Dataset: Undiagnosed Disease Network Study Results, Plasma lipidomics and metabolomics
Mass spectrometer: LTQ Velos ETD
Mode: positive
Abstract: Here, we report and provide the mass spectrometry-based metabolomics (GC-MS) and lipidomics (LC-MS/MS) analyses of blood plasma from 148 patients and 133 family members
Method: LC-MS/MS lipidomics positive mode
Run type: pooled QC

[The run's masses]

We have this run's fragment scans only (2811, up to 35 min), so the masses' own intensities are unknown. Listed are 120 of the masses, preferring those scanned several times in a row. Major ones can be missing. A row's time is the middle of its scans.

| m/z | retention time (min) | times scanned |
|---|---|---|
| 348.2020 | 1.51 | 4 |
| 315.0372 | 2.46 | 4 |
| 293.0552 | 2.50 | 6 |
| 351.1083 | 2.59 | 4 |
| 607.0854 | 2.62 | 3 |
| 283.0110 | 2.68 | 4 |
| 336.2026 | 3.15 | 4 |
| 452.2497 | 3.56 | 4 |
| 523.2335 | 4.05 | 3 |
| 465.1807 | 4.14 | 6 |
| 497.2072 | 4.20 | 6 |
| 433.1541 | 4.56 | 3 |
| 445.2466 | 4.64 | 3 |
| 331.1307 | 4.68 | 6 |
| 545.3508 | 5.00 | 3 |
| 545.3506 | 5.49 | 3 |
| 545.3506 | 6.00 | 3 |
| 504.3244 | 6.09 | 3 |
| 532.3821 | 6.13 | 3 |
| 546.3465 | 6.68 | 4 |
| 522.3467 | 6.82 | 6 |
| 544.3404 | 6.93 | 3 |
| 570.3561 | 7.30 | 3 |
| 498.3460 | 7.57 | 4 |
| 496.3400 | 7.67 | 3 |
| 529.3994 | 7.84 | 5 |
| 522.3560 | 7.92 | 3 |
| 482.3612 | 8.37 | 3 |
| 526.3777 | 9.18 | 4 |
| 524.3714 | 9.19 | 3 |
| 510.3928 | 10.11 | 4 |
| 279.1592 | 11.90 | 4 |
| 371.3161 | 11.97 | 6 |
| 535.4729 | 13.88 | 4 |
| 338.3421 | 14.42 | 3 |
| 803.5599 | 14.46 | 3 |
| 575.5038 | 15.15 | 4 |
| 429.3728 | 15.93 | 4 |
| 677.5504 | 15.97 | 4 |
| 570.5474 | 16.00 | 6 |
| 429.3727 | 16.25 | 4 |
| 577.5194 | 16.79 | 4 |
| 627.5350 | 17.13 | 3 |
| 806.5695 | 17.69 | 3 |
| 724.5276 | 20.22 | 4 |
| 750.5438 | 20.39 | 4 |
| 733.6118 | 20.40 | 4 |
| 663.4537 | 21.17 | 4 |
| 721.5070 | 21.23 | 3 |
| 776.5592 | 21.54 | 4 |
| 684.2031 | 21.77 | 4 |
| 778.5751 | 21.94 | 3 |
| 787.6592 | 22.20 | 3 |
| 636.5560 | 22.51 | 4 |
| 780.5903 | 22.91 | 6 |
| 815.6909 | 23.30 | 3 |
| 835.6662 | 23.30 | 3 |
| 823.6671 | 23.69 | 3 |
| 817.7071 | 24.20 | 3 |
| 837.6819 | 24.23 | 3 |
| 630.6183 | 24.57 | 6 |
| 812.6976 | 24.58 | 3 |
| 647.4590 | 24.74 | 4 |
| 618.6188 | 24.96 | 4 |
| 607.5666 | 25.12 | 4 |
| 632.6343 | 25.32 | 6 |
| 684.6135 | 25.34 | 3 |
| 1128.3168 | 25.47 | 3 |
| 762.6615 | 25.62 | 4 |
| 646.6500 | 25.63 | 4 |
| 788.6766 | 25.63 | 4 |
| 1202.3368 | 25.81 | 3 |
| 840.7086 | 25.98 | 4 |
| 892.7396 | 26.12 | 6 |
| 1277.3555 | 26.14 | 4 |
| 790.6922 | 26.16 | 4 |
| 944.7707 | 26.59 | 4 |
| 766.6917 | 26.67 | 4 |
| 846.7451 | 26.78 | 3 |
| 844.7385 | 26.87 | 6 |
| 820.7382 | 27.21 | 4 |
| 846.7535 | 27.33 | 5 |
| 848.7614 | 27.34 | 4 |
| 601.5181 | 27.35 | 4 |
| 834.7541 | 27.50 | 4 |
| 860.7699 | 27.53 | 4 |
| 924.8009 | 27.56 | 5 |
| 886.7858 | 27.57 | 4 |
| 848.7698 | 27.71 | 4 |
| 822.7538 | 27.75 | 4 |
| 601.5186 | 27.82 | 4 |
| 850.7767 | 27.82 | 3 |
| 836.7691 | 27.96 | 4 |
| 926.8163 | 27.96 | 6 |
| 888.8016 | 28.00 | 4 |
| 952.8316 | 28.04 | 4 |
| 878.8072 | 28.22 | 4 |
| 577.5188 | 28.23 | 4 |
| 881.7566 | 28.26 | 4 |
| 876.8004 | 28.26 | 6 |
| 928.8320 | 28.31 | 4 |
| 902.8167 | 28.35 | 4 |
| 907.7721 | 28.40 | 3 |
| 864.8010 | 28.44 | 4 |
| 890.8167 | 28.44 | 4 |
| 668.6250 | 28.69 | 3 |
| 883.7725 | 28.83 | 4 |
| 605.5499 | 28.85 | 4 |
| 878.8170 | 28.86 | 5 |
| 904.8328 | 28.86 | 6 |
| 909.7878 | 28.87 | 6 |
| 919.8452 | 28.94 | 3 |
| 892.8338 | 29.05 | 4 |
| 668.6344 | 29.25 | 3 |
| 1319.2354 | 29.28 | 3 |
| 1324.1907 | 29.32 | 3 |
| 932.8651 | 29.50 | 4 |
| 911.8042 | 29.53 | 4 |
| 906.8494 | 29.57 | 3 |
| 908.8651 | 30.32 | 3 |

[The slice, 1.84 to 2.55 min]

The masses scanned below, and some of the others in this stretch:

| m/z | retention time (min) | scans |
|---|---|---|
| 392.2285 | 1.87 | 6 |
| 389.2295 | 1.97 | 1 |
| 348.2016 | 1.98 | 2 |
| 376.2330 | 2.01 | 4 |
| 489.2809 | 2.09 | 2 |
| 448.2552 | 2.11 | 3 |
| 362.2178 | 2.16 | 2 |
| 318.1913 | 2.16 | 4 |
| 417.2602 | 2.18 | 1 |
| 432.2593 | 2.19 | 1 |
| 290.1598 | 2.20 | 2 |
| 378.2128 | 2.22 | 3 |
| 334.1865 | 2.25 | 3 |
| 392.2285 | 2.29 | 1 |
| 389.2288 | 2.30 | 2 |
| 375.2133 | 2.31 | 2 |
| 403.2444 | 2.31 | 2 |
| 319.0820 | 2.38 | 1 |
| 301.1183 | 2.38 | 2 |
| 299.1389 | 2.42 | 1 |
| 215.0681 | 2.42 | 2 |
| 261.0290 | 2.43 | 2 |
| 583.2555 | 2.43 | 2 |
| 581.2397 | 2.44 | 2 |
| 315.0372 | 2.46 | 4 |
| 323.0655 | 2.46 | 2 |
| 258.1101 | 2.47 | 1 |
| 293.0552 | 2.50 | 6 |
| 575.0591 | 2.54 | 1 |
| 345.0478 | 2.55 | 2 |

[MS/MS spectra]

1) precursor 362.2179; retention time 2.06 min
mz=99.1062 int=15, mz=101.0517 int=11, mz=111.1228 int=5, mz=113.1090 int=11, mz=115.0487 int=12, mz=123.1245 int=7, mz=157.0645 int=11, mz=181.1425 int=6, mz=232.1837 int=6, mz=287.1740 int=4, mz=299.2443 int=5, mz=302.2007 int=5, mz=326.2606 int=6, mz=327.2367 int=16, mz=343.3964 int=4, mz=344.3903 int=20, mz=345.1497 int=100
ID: The ion is C17H32NO7+. A better scan would help confirm this. Some main peaks are unassigned, so the spectrum may be mixed.

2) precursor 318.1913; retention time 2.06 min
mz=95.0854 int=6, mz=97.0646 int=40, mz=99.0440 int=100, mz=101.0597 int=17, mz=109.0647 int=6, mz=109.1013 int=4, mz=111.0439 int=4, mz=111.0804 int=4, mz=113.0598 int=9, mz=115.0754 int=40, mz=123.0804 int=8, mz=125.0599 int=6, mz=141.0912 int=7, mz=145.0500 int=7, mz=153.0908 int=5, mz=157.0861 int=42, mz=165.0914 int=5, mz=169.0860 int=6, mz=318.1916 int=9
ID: C15H28NO6+; most likely C15H24O6 as [M+NH4]+. No structure assigned.
Peak formulas, by exact mass:
95.0854 C7H11+
97.0646 C6H9O+
99.0440 C5H7O2+
101.0597 C5H9O2+
109.0647 C7H9O+
109.1013 C8H13+
111.0439 C6H7O2+
111.0804 C7H11O+
113.0598 C6H9O2+
115.0754 C6H11O2+
123.0804 C8H11O+ loss of C7H17NO5
125.0599 C7H9O2+ loss of C8H19NO4
141.0912 C8H13O2+ loss of C7H15NO4
145.0500 C6H9O4+ loss of C9H19NO2
153.0908 C9H13O2+ loss of C6H15NO4
157.0861 C8H13O3+ loss of C7H15NO3
165.0914 C10H13O2+
169.0860 C9H13O3+ loss of C6H15NO3
318.1916 precursor
Ranked candidates for C15H24O6 [M+NH4]+:
CC=COC1C(C2COC(C)(C)O2)OC2OC(C)(C)OC21: 0.11
none of these: 0.89

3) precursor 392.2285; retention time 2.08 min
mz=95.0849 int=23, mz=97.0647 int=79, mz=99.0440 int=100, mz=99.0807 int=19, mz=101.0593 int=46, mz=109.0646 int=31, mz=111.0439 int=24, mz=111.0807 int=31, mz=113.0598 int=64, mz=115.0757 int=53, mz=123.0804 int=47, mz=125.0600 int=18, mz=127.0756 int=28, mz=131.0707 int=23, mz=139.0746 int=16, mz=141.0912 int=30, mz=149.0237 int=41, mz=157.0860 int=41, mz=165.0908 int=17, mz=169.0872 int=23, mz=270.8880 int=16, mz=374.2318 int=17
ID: Tentative composition C18H34NO8+.
Peak formulas, by exact mass:
95.0849 C7H11+
97.0647 C6H9O+
99.0440 C5H7O2+
99.0807 C6H11O+
101.0593 C5H9O2+
109.0646 C7H9O+
111.0439 C6H7O2+
111.0807 C7H11O+
113.0598 C6H9O2+
115.0757 C6H11O2+
123.0804 C8H11O+
125.0600 C7H9O2+
127.0756 C7H11O2+
131.0707 C6H11O3+
139.0746 C8H11O2+
141.0912 C8H13O2+
149.0237 C8H5O3+
157.0860 C8H13O3+
165.0908 C10H13O2+

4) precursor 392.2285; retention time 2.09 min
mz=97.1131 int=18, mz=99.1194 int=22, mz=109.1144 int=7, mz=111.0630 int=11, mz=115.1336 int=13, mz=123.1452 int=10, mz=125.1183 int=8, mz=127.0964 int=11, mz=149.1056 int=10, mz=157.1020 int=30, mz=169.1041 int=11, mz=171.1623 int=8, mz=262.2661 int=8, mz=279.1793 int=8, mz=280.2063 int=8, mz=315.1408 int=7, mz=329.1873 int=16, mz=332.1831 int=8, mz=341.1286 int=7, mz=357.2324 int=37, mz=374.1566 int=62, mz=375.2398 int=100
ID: Tentative composition C18H34NO8+. A better scan would help confirm this. Some main peaks are unassigned, so the spectrum may be mixed.

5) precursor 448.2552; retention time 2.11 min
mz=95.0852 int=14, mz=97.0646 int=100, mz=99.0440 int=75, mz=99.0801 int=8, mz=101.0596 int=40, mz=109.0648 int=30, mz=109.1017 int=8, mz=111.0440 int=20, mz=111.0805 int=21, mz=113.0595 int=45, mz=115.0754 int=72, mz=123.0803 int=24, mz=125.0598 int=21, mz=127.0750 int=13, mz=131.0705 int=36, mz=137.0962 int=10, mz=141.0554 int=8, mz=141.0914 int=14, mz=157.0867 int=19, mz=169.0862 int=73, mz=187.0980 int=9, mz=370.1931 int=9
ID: Tentative composition C21H38NO9+.
Peak formulas, by exact mass:
95.0852 C7H11+
97.0646 C6H9O+
99.0440 C5H7O2+
99.0801 C6H11O+
101.0596 C5H9O2+
109.0648 C7H9O+
109.1017 C8H13+
111.0440 C6H7O2+
111.0805 C7H11O+
113.0595 C6H9O2+
115.0754 C6H11O2+
123.0803 C8H11O+
125.0598 C7H9O2+
127.0750 C7H11O2+
131.0705 C6H11O3+
137.0962 C9H13O+
141.0554 C7H9O3+
141.0914 C8H13O2+
157.0867 C8H13O3+
169.0862 C9H13O3+

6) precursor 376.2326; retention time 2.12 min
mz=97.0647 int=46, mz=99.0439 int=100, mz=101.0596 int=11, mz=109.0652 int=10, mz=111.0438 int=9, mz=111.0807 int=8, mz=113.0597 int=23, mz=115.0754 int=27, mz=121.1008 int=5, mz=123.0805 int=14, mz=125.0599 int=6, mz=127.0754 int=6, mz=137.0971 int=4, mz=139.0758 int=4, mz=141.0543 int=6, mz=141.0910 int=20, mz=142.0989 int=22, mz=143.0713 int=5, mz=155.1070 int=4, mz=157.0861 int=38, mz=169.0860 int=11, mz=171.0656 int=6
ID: Candidate ion formulas, none certain: C18H34NO7+, score 0.85. Assuming C18H34NO7+: fragment formulas: 171.0656 C8H11O4+, 169.0860 C9H13O3+, 157.0861 C8H13O3+, 155.1070 C9H15O2+, 143.0713 C7H11O3+, 141.0910 C8H13O2+, 141.0543 C7H9O3+, 139.0758 C8H11O2+, 137.0971 C9H13O+, 127.0754 C7H11O2+, 125.0599 C7H9O2+, 123.0805 C8H11O+, 121.1008 C9H13+, 115.0754 C6H11O2+, 113.0597 C6H9O2+, 111.0807 C7H11O+, 111.0438 C6H7O2+, 109.0652 C7H9O+, 101.0596 C5H9O2+, 99.0439 C5H7O2+, 97.0647 C6H9O+.

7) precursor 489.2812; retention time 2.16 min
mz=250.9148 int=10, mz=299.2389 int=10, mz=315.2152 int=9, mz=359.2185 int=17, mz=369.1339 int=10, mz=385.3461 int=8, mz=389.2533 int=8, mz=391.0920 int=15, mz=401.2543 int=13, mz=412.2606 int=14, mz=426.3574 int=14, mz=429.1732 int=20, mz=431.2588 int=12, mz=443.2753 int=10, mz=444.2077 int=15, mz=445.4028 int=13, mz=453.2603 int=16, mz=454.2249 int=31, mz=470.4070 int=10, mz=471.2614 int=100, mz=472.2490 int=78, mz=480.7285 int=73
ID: Mass differences fit 2 H2O to 453.2603.

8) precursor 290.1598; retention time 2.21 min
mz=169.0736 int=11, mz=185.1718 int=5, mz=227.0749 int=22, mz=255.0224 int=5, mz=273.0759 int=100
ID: The ion is C13H24NO6+. A better scan would help confirm this. Some main peaks are unassigned, so the spectrum may be mixed.

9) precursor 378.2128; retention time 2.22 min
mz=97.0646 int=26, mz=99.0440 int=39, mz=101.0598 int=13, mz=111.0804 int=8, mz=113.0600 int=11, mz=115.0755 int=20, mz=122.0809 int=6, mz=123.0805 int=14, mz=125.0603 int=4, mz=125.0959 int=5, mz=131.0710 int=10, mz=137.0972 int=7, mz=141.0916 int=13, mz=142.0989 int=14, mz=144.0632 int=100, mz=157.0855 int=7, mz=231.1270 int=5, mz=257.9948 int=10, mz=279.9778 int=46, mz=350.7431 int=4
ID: Tentative composition C17H32NO8+. The call may need more than this one scan.
Peak formulas, by exact mass:
97.0646 C6H9O+
99.0440 C5H7O2+
101.0598 C5H9O2+
111.0804 C7H11O+
113.0600 C6H9O2+
115.0755 C6H11O2+
123.0805 C8H11O+
125.0603 C7H9O2+
125.0959 C8H13O+
131.0710 C6H11O3+
137.0972 C9H13O+
141.0916 C8H13O2+
157.0855 C8H13O3+

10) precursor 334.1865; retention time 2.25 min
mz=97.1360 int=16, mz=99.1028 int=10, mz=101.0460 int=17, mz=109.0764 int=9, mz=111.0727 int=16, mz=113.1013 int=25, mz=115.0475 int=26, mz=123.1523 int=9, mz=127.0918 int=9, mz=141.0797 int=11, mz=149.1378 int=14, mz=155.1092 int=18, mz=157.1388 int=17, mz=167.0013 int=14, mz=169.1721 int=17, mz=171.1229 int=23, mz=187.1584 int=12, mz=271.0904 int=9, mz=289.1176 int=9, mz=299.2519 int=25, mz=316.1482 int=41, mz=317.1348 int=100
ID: The ion is C15H28NO7+. A better scan would help confirm this. Some main peaks are unassigned, so the spectrum may be mixed.

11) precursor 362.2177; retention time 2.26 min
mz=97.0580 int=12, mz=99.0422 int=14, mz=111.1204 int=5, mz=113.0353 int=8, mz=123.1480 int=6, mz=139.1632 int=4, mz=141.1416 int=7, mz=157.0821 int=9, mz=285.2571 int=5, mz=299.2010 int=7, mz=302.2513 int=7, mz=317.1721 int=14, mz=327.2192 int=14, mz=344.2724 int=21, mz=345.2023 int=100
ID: The ion is C17H32NO7+. A better scan would help confirm this. Some main peaks are unassigned, so the spectrum may be mixed.

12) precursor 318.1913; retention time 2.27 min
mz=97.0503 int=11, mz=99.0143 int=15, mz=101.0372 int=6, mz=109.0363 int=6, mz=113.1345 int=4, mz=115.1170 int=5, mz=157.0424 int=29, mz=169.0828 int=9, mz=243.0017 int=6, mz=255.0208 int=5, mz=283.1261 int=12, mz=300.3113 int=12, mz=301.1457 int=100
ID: The ion is C15H28NO6+. A better scan would help confirm this. Some main peaks are unassigned, so the spectrum may be mixed.

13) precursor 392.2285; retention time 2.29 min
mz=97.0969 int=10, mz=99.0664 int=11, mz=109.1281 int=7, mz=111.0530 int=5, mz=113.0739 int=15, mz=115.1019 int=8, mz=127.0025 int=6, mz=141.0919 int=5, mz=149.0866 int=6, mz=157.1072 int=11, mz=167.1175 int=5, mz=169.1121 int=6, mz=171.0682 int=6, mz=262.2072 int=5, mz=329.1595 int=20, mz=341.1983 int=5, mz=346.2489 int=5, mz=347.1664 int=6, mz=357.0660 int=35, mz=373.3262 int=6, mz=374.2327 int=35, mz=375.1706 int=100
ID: Tentative composition C18H34NO8+. A better scan would help confirm this. Some main peaks are unassigned, so the spectrum may be mixed.

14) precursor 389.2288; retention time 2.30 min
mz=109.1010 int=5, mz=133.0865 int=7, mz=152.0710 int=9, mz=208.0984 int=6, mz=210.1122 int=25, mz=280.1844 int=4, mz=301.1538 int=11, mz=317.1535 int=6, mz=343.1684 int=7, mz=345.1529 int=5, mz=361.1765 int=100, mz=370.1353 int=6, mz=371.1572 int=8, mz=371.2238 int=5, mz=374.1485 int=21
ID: Low-mass fragments fit 152.0710 C8H10NO2+, 133.0865 C6H13O3+.

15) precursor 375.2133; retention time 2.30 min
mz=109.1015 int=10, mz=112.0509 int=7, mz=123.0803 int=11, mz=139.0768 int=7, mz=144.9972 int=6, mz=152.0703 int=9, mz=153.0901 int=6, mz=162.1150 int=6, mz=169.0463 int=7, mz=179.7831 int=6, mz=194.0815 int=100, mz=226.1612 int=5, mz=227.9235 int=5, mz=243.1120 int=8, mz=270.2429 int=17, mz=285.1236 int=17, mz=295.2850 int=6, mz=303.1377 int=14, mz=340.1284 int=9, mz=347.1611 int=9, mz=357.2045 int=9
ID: Low-mass fragments fit 123.0803 C8H11O+, 112.0509 C4H6N3O+, 109.1015 C8H13+. Candidate ion formulas, none certain: C17H31N2O7+, score 0.40; C18H27N6O3+, score 0.27.

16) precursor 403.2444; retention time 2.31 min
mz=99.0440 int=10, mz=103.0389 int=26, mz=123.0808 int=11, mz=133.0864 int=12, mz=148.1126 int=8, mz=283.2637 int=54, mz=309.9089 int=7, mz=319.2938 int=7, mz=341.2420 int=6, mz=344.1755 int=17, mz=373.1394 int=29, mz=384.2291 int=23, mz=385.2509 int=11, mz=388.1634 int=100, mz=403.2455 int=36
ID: Low-mass fragments fit 148.1126 C10H14N+, 133.0864 C6H13O3+, 123.0808 C8H11O+, 103.0389 C4H7O3+, 99.0440 C5H7O2+.

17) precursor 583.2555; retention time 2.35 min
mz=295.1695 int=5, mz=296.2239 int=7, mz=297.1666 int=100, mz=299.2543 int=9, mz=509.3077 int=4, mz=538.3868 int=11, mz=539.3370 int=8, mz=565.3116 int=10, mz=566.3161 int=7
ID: Tentative composition C33H35N4O6+.

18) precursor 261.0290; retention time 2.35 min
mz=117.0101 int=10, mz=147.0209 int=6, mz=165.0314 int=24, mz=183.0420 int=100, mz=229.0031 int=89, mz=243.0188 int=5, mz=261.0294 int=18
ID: Likely calcium adduct ion: CaC8H13O7+.

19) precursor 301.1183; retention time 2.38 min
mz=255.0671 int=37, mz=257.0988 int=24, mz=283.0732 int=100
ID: The ion is C16H17N2O4+. A better scan would help confirm this. Some main peaks are unassigned, so the spectrum may be mixed.

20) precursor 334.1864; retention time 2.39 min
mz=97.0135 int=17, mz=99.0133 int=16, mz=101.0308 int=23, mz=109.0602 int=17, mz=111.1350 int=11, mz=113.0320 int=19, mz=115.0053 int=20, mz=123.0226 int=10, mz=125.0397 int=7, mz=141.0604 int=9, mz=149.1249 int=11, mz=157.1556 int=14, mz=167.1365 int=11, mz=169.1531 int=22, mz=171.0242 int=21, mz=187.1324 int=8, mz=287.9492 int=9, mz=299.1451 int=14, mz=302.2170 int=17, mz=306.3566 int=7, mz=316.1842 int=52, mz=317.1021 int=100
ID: The ion is C15H28NO7+. A better scan would help confirm this. Some main peaks are unassigned, so the spectrum may be mixed.

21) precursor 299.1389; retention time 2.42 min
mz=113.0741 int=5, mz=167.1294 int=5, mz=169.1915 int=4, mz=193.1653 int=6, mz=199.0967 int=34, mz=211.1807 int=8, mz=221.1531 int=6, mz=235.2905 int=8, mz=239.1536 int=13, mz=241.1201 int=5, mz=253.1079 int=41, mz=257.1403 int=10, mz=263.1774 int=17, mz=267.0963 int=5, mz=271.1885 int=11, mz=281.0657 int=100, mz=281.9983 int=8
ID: Tentative composition C17H19N2O3+. A better scan would help confirm this. Some main peaks are unassigned, so the spectrum may be mixed.

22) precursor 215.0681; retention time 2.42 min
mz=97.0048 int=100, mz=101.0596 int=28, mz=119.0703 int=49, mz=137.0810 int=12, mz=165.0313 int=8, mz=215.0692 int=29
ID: Tentative composition C6H16O6P+.
Peak formulas, by exact mass:
97.0048 CH6O3P+ loss of C5H10O3
101.0596 C5H9O2+
119.0703 C5H11O3+ loss of CH5O3P
165.0313 C5H10O4P+
215.0692 precursor

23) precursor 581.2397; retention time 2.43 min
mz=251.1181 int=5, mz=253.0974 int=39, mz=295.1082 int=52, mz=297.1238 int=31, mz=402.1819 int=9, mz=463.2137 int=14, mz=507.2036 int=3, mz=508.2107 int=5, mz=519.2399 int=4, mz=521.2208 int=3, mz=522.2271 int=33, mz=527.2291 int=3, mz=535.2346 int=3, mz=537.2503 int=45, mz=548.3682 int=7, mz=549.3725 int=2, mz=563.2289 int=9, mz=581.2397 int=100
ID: C33H33N4O6+; most likely C33H32N4O6 as [M+H]+. No structure assigned. Likely class: Tetrapyrroles and derivatives.
Peak formulas, by exact mass:
251.1181 C16H15N2O+
253.0974 C15H13N2O2+
295.1082 C17H15N2O3+
297.1238 C17H17N2O3+
402.1819 C24H24N3O3+ loss of C9H9NO3
507.2036 C30H27N4O4+ loss of C3H6O2
519.2399 C32H31N4O3+ loss of CH2O3
527.2291 C30H31N4O5+ loss of C3H2O
535.2346 C32H31N4O4+ loss of CH2O2
537.2503 C32H33N4O4+ loss of CO2
563.2289 C33H31N4O5+ loss of H2O
581.2397 precursor

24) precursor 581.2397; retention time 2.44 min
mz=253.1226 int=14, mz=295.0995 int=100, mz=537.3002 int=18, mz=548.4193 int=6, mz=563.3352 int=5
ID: Tentative composition C33H33N4O6+. A better scan would help confirm this.
Peak formulas, by exact mass:
253.1226 C17H17O2+
295.0995 C21H13NO+•

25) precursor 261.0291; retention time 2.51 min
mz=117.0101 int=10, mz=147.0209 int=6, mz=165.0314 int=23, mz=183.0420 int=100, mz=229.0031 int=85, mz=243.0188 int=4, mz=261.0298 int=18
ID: Likely metal adduct ion.

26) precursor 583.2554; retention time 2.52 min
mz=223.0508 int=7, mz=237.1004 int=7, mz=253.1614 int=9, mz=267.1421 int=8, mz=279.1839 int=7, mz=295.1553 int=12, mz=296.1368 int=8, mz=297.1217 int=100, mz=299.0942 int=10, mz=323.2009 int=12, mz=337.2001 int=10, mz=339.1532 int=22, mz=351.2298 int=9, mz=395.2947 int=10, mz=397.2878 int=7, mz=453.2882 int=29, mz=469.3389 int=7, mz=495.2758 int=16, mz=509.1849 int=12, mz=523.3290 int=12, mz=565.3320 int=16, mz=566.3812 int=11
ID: Tentative composition C33H35N4O6+.
Peak formulas, by exact mass:
223.0508 C13H7N2O2+
297.1217 C14H19NO6+•
323.2009 C22H27O2+
495.2758 C31H35N4O2+ loss of C2O4
509.1849 C31H27NO6+•

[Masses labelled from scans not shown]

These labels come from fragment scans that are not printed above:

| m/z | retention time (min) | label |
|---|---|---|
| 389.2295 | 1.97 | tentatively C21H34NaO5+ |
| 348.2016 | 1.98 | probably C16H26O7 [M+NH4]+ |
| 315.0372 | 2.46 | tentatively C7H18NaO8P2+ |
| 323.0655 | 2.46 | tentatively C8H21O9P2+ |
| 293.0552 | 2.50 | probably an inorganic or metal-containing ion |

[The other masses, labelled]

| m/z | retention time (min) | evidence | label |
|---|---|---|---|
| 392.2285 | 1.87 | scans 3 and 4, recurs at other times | tentatively C18H34NO8+ (perhaps background, or a peak's tail) |
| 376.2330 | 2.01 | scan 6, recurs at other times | not assigned (perhaps background, or a peak's tail) |
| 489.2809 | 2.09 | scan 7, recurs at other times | not assigned (perhaps background, or a peak's tail) |
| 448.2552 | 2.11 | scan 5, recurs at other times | tentatively C21H38NO9+ (perhaps background, or a peak's tail) |
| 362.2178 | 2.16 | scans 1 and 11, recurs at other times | probably C17H32NO7+ (the spectrum may be mixed) (perhaps background, or a peak's tail) |
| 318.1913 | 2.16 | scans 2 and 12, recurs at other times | probably C15H24O6 [M+NH4]+ (perhaps background, or a peak's tail) |
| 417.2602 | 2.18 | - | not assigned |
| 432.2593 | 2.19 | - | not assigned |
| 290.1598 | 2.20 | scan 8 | probably C13H24NO6+ (the spectrum may be mixed) |
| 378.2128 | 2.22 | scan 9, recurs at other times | tentatively C17H32NO8+ (perhaps background, or a peak's tail) |
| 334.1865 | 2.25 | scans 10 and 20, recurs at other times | probably C15H28NO7+ (the spectrum may be mixed) (perhaps background, or a peak's tail) |
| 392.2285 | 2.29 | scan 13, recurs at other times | tentatively C18H34NO8+ (the spectrum may be mixed) (perhaps background, or a peak's tail) |
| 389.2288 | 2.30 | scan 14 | not assigned |
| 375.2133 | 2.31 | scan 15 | not assigned |
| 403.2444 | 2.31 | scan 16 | not assigned |
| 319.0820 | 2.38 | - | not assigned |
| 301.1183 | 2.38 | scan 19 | probably C16H17N2O4+ (the spectrum may be mixed) |
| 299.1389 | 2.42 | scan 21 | tentatively C17H19N2O3+ (the spectrum may be mixed) |
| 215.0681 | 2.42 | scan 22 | tentatively C6H16O6P+ |
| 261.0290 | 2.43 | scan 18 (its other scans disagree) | probably a calcium adduct ion |
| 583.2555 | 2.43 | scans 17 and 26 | tentatively C33H35N4O6+ |
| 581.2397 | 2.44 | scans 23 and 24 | probably C33H32N4O6 [M+H]+ |
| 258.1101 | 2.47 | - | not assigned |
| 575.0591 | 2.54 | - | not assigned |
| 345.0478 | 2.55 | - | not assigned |